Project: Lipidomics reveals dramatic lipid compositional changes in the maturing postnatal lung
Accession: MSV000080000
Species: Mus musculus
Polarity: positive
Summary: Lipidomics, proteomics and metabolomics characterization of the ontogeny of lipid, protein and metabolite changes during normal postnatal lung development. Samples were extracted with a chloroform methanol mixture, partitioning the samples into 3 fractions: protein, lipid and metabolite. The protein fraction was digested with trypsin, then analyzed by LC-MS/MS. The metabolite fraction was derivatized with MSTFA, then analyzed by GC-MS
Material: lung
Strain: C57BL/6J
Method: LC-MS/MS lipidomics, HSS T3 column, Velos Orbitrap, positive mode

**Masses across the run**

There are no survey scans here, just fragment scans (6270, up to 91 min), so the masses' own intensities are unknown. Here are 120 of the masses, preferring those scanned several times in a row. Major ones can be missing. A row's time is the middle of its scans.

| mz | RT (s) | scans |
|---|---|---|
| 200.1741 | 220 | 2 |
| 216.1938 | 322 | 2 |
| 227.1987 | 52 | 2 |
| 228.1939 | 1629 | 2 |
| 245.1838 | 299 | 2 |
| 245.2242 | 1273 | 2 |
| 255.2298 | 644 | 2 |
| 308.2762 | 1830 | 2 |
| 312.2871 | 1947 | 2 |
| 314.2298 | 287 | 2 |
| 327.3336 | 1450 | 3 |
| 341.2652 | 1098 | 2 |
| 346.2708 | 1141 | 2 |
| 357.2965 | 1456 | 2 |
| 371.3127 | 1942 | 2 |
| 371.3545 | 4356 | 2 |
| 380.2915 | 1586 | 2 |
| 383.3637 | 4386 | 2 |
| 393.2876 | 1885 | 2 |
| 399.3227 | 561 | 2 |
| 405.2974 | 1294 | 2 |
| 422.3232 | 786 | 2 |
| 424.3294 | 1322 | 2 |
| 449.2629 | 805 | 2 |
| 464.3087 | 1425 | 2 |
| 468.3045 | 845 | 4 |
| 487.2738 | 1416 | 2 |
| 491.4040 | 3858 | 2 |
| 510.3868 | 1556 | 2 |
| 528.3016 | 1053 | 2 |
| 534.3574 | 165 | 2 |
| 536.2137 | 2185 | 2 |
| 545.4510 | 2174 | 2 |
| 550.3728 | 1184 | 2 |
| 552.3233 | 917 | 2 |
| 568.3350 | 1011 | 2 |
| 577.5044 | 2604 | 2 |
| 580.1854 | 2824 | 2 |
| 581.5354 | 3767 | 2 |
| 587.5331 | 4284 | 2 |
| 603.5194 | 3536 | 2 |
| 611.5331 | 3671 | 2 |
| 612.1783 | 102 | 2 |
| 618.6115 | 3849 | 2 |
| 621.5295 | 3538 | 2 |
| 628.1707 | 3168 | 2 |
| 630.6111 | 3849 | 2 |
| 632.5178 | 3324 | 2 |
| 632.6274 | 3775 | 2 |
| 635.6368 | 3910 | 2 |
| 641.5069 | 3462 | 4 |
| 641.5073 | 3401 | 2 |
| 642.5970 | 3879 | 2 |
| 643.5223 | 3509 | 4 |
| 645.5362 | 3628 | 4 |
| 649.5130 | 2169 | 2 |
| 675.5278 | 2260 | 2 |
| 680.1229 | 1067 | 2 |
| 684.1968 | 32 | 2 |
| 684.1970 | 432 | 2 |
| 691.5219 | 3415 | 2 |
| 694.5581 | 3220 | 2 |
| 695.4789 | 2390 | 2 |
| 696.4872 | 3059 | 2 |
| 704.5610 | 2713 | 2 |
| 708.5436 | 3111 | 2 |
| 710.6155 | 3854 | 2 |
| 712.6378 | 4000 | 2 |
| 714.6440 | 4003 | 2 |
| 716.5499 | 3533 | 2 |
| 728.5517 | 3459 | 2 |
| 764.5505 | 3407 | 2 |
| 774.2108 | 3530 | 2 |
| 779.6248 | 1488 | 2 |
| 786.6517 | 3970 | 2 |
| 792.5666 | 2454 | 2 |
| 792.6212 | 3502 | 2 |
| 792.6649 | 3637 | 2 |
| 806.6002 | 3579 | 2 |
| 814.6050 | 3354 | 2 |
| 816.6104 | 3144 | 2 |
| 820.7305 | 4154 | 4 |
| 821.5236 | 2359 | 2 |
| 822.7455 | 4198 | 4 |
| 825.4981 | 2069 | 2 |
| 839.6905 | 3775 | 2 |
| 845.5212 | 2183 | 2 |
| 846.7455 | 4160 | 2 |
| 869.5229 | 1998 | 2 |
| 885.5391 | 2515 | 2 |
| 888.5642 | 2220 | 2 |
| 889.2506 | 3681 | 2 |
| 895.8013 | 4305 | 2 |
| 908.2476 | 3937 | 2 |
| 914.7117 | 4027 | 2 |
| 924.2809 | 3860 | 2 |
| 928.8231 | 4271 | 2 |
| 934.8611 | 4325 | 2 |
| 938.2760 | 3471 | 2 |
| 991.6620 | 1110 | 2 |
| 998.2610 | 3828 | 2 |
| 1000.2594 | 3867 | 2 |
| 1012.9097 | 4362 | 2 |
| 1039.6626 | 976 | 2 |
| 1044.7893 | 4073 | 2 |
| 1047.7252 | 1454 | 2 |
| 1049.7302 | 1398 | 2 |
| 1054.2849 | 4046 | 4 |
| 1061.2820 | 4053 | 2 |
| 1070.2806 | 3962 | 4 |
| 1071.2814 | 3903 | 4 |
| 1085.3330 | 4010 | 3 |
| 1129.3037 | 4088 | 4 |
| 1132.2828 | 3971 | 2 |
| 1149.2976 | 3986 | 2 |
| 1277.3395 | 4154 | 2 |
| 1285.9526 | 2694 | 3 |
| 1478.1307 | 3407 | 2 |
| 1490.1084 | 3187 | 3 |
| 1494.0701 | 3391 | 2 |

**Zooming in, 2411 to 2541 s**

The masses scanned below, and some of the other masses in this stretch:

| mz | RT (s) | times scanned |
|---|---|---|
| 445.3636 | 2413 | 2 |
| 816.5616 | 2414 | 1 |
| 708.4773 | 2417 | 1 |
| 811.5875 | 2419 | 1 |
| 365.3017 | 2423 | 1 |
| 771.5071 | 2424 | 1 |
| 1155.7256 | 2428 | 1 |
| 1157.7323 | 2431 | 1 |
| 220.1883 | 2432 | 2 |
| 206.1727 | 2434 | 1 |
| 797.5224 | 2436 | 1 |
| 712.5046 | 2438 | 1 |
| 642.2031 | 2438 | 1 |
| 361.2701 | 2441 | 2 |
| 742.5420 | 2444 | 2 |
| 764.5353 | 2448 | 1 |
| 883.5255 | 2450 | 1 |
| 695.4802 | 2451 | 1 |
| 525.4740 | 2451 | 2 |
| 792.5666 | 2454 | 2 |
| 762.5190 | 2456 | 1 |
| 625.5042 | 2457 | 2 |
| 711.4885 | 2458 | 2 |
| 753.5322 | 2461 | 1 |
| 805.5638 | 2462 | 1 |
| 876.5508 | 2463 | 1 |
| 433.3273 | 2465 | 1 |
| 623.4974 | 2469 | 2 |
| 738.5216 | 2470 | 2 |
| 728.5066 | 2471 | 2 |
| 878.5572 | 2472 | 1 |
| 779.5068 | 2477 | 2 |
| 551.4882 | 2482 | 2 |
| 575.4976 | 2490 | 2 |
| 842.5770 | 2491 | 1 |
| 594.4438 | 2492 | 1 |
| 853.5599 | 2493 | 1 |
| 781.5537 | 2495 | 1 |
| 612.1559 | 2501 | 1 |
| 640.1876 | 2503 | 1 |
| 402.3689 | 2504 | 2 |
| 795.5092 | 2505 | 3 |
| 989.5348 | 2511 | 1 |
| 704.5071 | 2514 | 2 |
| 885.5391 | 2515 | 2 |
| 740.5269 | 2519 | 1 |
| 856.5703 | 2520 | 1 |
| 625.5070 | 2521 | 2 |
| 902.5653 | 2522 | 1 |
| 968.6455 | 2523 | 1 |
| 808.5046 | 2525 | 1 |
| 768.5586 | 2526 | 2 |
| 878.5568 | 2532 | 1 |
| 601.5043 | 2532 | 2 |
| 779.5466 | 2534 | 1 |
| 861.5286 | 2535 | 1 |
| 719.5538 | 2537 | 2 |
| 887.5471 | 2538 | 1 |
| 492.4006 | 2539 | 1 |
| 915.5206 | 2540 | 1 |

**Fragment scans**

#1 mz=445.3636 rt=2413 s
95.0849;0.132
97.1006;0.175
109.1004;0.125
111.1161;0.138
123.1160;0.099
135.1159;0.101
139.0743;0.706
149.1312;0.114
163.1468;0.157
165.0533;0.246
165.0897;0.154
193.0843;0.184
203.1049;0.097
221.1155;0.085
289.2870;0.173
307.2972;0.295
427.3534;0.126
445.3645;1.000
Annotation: The ion is C29H49O3+. Confidence 0.91.
Peak assignments:
  95.0849 C7H11+
  97.1006 C7H13+
  109.1004 C8H13+
  111.1161 C8H15+
  123.1160 C9H15+
  135.1159 C10H15+
  139.0743 C8H11O2+
  149.1312 C11H17+
  163.1468 C12H19+
  165.0533 C9H9O3+
  165.0897 C10H13O2+
  193.0843 C11H13O3+
  203.1049 C13H15O2+
  221.1155 C13H17O3+
  289.2870 C21H37+
  307.2972 C21H39O+
  427.3534 C29H47O2+ loss of H2O
  445.3645 C29H49O3+ precursor

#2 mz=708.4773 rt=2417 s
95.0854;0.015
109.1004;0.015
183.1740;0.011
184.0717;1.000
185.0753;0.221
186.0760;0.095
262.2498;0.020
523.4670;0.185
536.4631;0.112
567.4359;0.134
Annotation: [M+H]+ of PS 30:0, C36H70NO10P. Confidence 0.92.
Peak assignments:
  184.0717 C5H15NO4P+
  523.4670 C33H63O4+
  536.4631 C33H62NO4+
  567.4359 C30H64O7P+

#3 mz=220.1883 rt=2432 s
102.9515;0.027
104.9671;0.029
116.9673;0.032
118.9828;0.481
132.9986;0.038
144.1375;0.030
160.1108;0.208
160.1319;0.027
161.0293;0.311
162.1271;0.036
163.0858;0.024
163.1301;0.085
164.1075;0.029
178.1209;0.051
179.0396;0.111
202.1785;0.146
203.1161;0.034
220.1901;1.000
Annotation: Precursor loses H2O to 202.1785. Small ions: 160.1319 C8H18NO2+, 144.1375 C8H18NO+. No formula scored well. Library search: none.

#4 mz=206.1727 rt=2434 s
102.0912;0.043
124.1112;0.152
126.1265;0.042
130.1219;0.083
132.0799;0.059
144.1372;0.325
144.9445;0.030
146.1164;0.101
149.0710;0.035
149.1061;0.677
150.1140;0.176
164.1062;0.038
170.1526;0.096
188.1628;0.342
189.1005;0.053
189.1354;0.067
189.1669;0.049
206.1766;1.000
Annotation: Precursor loses H2O to 188.1628, 2 H2O to 170.1526. Small ions: 146.1164 C7H16NO2+, 144.1372 C8H18NO+, 130.1219 C7H16NO+. No formula scored well. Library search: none.

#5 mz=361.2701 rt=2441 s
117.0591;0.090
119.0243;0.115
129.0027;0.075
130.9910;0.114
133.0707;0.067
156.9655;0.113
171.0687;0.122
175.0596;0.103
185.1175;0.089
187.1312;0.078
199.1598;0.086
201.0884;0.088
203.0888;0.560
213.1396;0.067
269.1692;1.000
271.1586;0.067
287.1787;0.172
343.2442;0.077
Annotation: The ion is C23H37O3+. This scan alone may not settle the call. Much of the strong signal is not assigned to this ion.

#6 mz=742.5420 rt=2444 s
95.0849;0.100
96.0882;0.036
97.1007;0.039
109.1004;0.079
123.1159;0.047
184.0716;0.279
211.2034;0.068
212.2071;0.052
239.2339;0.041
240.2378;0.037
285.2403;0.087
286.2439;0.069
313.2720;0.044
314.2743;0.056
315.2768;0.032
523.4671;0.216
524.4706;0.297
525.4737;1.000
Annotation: Small ions: 109.1004 C8H13+, 95.0849 C7H11+. No formula scored well. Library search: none.

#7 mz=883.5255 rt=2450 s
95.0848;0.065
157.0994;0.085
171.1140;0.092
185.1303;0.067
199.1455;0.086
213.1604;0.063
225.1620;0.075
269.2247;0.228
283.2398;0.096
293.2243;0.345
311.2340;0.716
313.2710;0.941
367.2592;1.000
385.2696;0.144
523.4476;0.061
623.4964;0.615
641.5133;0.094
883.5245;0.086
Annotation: [M+H]+ of PI 38:6, C47H79O13P. Confidence 0.95.
Peak assignments:
  95.0848 C7H11+
  157.0994 C12H13+
  185.1303 C14H17+
  225.1620 C17H21+
  269.2247 C20H29+
  283.2398 C21H31+
  293.2243 C22H29+
  311.2340 C22H31O+
  313.2710 C19H37O3+
  523.4476 C36H59O2+
  623.4964 C34H72O7P+
  883.5245 C47H80O13P+ precursor

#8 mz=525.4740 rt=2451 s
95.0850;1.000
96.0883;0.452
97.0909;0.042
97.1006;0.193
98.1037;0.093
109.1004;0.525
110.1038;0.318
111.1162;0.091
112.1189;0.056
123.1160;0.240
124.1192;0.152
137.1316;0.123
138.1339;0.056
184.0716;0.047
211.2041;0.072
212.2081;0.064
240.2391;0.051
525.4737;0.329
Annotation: Small ions: 137.1316 C10H17+, 123.1160 C9H15+, 111.1162 C8H15+, 109.1004 C8H13+, 97.1006 C7H13+, 95.0850 C7H11+. No formula scored well. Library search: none.

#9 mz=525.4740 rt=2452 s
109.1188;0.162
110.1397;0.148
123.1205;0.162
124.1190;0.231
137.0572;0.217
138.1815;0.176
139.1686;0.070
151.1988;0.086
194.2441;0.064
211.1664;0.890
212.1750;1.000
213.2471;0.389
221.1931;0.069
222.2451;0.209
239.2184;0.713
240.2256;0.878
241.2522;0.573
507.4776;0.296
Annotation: Best ion formula, uncertain: C33H63O4+. What was isolated is the M+2 isotope of that ion.

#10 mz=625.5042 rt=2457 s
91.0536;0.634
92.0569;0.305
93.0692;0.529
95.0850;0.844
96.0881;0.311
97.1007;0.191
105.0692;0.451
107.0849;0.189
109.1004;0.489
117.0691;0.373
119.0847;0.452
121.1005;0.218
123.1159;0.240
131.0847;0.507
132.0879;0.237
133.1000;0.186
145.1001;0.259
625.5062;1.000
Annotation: Small ions: 145.1001 C11H13+, 133.1000 C10H13+, 131.0847 C10H11+, 123.1159 C9H15+, 121.1005 C9H13+, 119.0847 C9H11+, 117.0691 C9H9+, 109.1004 C8H13+, 107.0849 C8H11+, 105.0692 C8H9+, 97.1007 C7H13+, 95.0850 C7H11+, 93.0692 C7H9+, 91.0536 C7H7+. Commonly read as 91.0536 (benzyl or tropylium), though other structures fit. No formula scored well. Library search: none.

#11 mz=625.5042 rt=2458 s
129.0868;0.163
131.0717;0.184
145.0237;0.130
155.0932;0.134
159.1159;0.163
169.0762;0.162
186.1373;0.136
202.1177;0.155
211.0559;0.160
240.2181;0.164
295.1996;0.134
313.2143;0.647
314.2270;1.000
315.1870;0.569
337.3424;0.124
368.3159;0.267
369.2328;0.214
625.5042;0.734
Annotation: Small ions: 159.1159 C12H15+. No formula scored well. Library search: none.

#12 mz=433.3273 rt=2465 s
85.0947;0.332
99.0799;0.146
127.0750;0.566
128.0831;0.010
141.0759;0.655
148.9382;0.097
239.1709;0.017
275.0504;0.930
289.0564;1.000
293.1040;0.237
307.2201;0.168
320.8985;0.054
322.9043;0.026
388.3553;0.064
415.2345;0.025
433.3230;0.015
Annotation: Small ions: 141.0759 C5H9N4O+, 127.0750 C7H11O2+, 99.0799 C6H11O+. No formula scored well. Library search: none.

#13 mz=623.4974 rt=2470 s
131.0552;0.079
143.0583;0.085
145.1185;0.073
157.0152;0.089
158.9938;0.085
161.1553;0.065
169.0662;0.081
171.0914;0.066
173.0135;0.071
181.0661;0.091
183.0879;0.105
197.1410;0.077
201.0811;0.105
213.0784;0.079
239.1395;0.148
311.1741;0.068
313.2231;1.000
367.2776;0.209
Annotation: The ion is C41H67O4+. This scan alone may not settle the call. Much of the strong signal is not assigned to this ion.

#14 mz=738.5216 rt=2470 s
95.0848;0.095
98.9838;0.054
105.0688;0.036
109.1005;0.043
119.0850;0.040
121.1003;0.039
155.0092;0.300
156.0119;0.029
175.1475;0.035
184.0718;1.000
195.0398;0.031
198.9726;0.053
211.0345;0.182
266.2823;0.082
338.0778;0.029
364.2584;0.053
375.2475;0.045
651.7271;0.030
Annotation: Best ion formula, uncertain: C38H77NO10P+. This scan alone may not settle the call. Confidence 0.74.
Peak assignments:
  95.0848 C7H11+
  98.9838 H4O4P+
  109.1005 C8H13+
  155.0092 C3H8O5P+
  184.0718 C5H15NO4P+
  211.0345 C6H12O6P+
  266.2823 C18H36N+
  364.2584 C18H39NO4P+

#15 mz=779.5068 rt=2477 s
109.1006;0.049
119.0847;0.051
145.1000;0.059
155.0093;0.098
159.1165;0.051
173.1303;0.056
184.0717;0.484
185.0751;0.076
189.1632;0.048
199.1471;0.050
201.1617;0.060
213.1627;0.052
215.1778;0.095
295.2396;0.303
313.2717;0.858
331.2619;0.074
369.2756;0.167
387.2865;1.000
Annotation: Small ions: 145.1000 C11H13+, 119.0847 C9H11+. No formula scored well. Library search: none.

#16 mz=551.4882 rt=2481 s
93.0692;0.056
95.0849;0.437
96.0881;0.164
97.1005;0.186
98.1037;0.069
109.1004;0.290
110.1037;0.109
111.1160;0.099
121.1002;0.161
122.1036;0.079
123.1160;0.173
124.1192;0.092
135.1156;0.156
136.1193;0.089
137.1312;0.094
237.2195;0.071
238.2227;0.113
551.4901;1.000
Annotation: Small ions: 137.1312 C10H17+, 135.1156 C10H15+, 123.1160 C9H15+, 121.1002 C9H13+, 111.1160 C8H15+, 109.1004 C8H13+, 97.1005 C7H13+, 95.0849 C7H11+, 93.0692 C7H9+. Candidate ion formulas, none certain: C37H63N2O+ 0.16. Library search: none.

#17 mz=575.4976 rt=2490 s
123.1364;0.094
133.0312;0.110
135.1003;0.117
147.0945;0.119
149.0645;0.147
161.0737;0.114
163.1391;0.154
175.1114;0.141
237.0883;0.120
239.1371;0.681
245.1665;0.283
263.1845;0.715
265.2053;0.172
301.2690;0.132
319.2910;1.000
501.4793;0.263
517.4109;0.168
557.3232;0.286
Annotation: The ion is C37H67O4+. This scan alone may not settle the call. Much of the strong signal is not assigned to this ion.

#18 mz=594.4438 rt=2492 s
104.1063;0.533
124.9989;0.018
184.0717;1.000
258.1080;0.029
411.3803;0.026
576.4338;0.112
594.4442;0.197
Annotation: LPC 23:0, C31H64NO7P, [M+H]+; lysophosphatidylcholine by its class-specific fragments.
Peak assignments:
  104.1063 C5H14NO+
  184.0717 C5H15NO4P+
  576.4338 C31H63NO6P+ loss of H2O
  594.4442 C31H65NO7P+ precursor

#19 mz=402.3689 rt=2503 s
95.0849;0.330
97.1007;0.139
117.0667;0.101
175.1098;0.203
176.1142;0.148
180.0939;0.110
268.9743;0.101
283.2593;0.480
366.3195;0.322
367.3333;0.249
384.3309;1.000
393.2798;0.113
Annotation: Precursor loses H2O + NH3 to 367.3333. Small ions: 97.1007 C7H13+, 95.0849 C7H11+. No formula scored well. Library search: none.

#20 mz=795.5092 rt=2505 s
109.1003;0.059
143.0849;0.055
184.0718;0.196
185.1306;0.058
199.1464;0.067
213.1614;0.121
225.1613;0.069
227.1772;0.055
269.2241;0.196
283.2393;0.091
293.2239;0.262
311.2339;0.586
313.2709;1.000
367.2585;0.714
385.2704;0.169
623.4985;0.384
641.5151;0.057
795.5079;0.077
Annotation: C44H76O10P+; most likely C44H77O11P as [M+H-H2O]+. No structure assigned. Confidence 0.95. Class: Glycerophospholipids.
Peak assignments:
  109.1003 C8H13+
  143.0849 C11H11+
  185.1306 C14H17+
  199.1464 C15H19+
  213.1614 C16H21+
  225.1613 C17H21+
  227.1772 C17H23+
  269.2241 C20H29+
  283.2393 C21H31+
  293.2239 C22H29+
  311.2339 C22H31O+
  313.2709 C19H37O3+
  367.2585 C18H40O5P+
  385.2704 C25H37O3+
  795.5079 C44H76O10P+ precursor

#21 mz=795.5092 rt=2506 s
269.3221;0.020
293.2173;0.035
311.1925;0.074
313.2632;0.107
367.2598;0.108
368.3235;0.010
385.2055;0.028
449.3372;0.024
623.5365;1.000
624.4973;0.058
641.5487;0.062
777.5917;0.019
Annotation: C44H76O10P+; most likely C44H77O11P as [M+H-H2O]+. No structure assigned. Confidence 0.89. Class: Glycerophospholipids. This scan alone may not settle the call.
Peak assignments:
  367.2598 C25H35O2+
  623.5365 C42H71O3+

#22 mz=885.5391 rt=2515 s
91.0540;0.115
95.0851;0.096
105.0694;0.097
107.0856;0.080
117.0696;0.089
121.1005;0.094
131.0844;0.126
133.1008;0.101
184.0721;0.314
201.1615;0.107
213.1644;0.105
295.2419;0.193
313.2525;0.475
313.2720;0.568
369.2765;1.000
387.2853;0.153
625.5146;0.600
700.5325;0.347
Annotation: Small ions: 131.0844 C10H11+, 121.1005 C9H13+, 105.0694 C8H9+, 95.0851 C7H11+, 91.0540 C7H7+. No formula scored well. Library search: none.

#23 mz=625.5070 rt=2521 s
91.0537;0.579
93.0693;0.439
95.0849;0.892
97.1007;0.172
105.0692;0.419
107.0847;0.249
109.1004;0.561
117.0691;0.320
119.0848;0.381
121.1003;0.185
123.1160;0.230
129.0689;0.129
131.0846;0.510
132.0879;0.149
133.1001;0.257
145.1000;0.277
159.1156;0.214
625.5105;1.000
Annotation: Small ions: 159.1156 C12H15+, 145.1000 C11H13+, 133.1001 C10H13+, 131.0846 C10H11+, 129.0689 C10H9+, 123.1160 C9H15+, 121.1003 C9H13+, 119.0848 C9H11+, 117.0691 C9H9+, 109.1004 C8H13+, 107.0847 C8H11+, 105.0692 C8H9+, 97.1007 C7H13+, 95.0849 C7H11+, 93.0693 C7H9+, 91.0537 C7H7+. Commonly read as 91.0537 (benzyl or tropylium), though other structures fit. Candidate ion formulas, none certain: C36H69N2O6+ 0.18. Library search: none.

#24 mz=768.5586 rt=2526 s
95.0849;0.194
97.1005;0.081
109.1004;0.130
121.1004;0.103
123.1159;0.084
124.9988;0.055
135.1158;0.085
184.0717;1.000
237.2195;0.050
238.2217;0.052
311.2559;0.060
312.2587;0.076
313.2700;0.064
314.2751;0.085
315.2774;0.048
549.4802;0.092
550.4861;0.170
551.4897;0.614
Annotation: Small ions: 135.1158 C10H15+, 123.1159 C9H15+, 121.1004 C9H13+, 109.1004 C8H13+, 97.1005 C7H13+, 95.0849 C7H11+. No formula scored well. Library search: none.

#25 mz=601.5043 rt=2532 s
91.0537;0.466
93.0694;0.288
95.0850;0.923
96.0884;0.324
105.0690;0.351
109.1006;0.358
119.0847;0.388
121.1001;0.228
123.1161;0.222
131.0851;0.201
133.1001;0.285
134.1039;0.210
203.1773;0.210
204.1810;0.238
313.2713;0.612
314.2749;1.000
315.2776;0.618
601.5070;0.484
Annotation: Small ions: 133.1001 C10H13+, 131.0851 C10H11+, 123.1161 C9H15+, 121.1001 C9H13+, 119.0847 C9H11+, 109.1006 C8H13+, 105.0690 C8H9+, 95.0850 C7H11+, 93.0694 C7H9+, 91.0537 C7H7+. Commonly read as 91.0537 (benzyl or tropylium), though other structures fit. No formula scored well. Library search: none.

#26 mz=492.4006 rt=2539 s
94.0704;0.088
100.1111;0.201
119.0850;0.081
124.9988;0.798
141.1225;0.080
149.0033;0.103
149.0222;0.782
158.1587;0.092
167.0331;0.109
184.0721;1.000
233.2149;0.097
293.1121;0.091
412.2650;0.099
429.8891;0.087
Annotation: Small ions: 119.0850 C9H11+, 100.1111 C6H14N+. No formula scored well. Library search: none.

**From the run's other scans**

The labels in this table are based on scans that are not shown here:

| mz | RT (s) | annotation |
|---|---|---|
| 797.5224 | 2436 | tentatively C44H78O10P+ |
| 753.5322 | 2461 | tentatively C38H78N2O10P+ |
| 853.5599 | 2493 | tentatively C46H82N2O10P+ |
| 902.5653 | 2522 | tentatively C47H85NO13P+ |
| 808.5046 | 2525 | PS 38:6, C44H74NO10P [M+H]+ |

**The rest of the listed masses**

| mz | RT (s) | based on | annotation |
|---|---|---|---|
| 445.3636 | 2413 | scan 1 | C29H49O3+ |
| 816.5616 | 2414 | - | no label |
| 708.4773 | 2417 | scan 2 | PS 30:0, C36H70NO10P [M+H]+ |
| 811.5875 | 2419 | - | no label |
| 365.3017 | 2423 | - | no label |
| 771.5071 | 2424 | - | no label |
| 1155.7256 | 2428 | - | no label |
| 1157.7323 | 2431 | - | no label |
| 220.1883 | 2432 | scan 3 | no label |
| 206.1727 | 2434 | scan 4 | no label |
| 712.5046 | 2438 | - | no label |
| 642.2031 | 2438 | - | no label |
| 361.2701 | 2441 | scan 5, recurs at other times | probably C23H37O3+ (the spectrum may be mixed) (perhaps background, or a peak's tail) |
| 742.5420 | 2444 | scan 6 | no label |
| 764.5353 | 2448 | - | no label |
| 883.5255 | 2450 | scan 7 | PI 38:6, C47H79O13P [M+H]+ |
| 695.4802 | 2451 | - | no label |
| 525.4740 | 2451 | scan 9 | perhaps an isotope peak of C33H63O4+ |
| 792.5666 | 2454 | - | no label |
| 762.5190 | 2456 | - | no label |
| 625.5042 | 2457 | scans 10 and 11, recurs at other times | no label (perhaps background, or a peak's tail) |
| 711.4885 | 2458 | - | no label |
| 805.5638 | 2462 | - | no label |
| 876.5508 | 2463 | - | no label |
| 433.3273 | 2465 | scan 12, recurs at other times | no label (perhaps background, or a peak's tail) |
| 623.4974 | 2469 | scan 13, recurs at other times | probably C41H67O4+ (the spectrum may be mixed) (perhaps background, or a peak's tail) |
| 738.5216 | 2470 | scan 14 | tentatively C38H77NO10P+ |
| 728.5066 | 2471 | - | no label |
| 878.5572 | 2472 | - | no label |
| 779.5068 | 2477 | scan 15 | no label |
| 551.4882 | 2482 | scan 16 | no label |
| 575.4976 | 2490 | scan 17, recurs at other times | probably C37H67O4+ (the spectrum may be mixed) (perhaps background, or a peak's tail) |
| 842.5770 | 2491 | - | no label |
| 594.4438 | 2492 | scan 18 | LPC 23:0, C31H64NO7P [M+H]+ |
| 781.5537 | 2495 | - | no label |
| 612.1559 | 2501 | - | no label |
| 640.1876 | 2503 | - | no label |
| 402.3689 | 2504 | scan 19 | no label |
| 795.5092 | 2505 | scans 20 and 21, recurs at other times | probably C44H77O11P [M+H-H2O]+ (perhaps background, or a peak's tail) |
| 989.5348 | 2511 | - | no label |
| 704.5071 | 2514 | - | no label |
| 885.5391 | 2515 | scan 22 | no label |
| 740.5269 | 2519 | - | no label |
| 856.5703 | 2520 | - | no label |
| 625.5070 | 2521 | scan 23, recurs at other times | no label (perhaps background, or a peak's tail) |
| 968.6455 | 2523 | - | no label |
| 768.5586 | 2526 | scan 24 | no label |
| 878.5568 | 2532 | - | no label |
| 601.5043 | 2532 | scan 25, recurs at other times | no label (perhaps background, or a peak's tail) |
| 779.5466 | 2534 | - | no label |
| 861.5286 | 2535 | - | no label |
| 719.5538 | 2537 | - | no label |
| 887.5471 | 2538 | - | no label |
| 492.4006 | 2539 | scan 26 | no label |
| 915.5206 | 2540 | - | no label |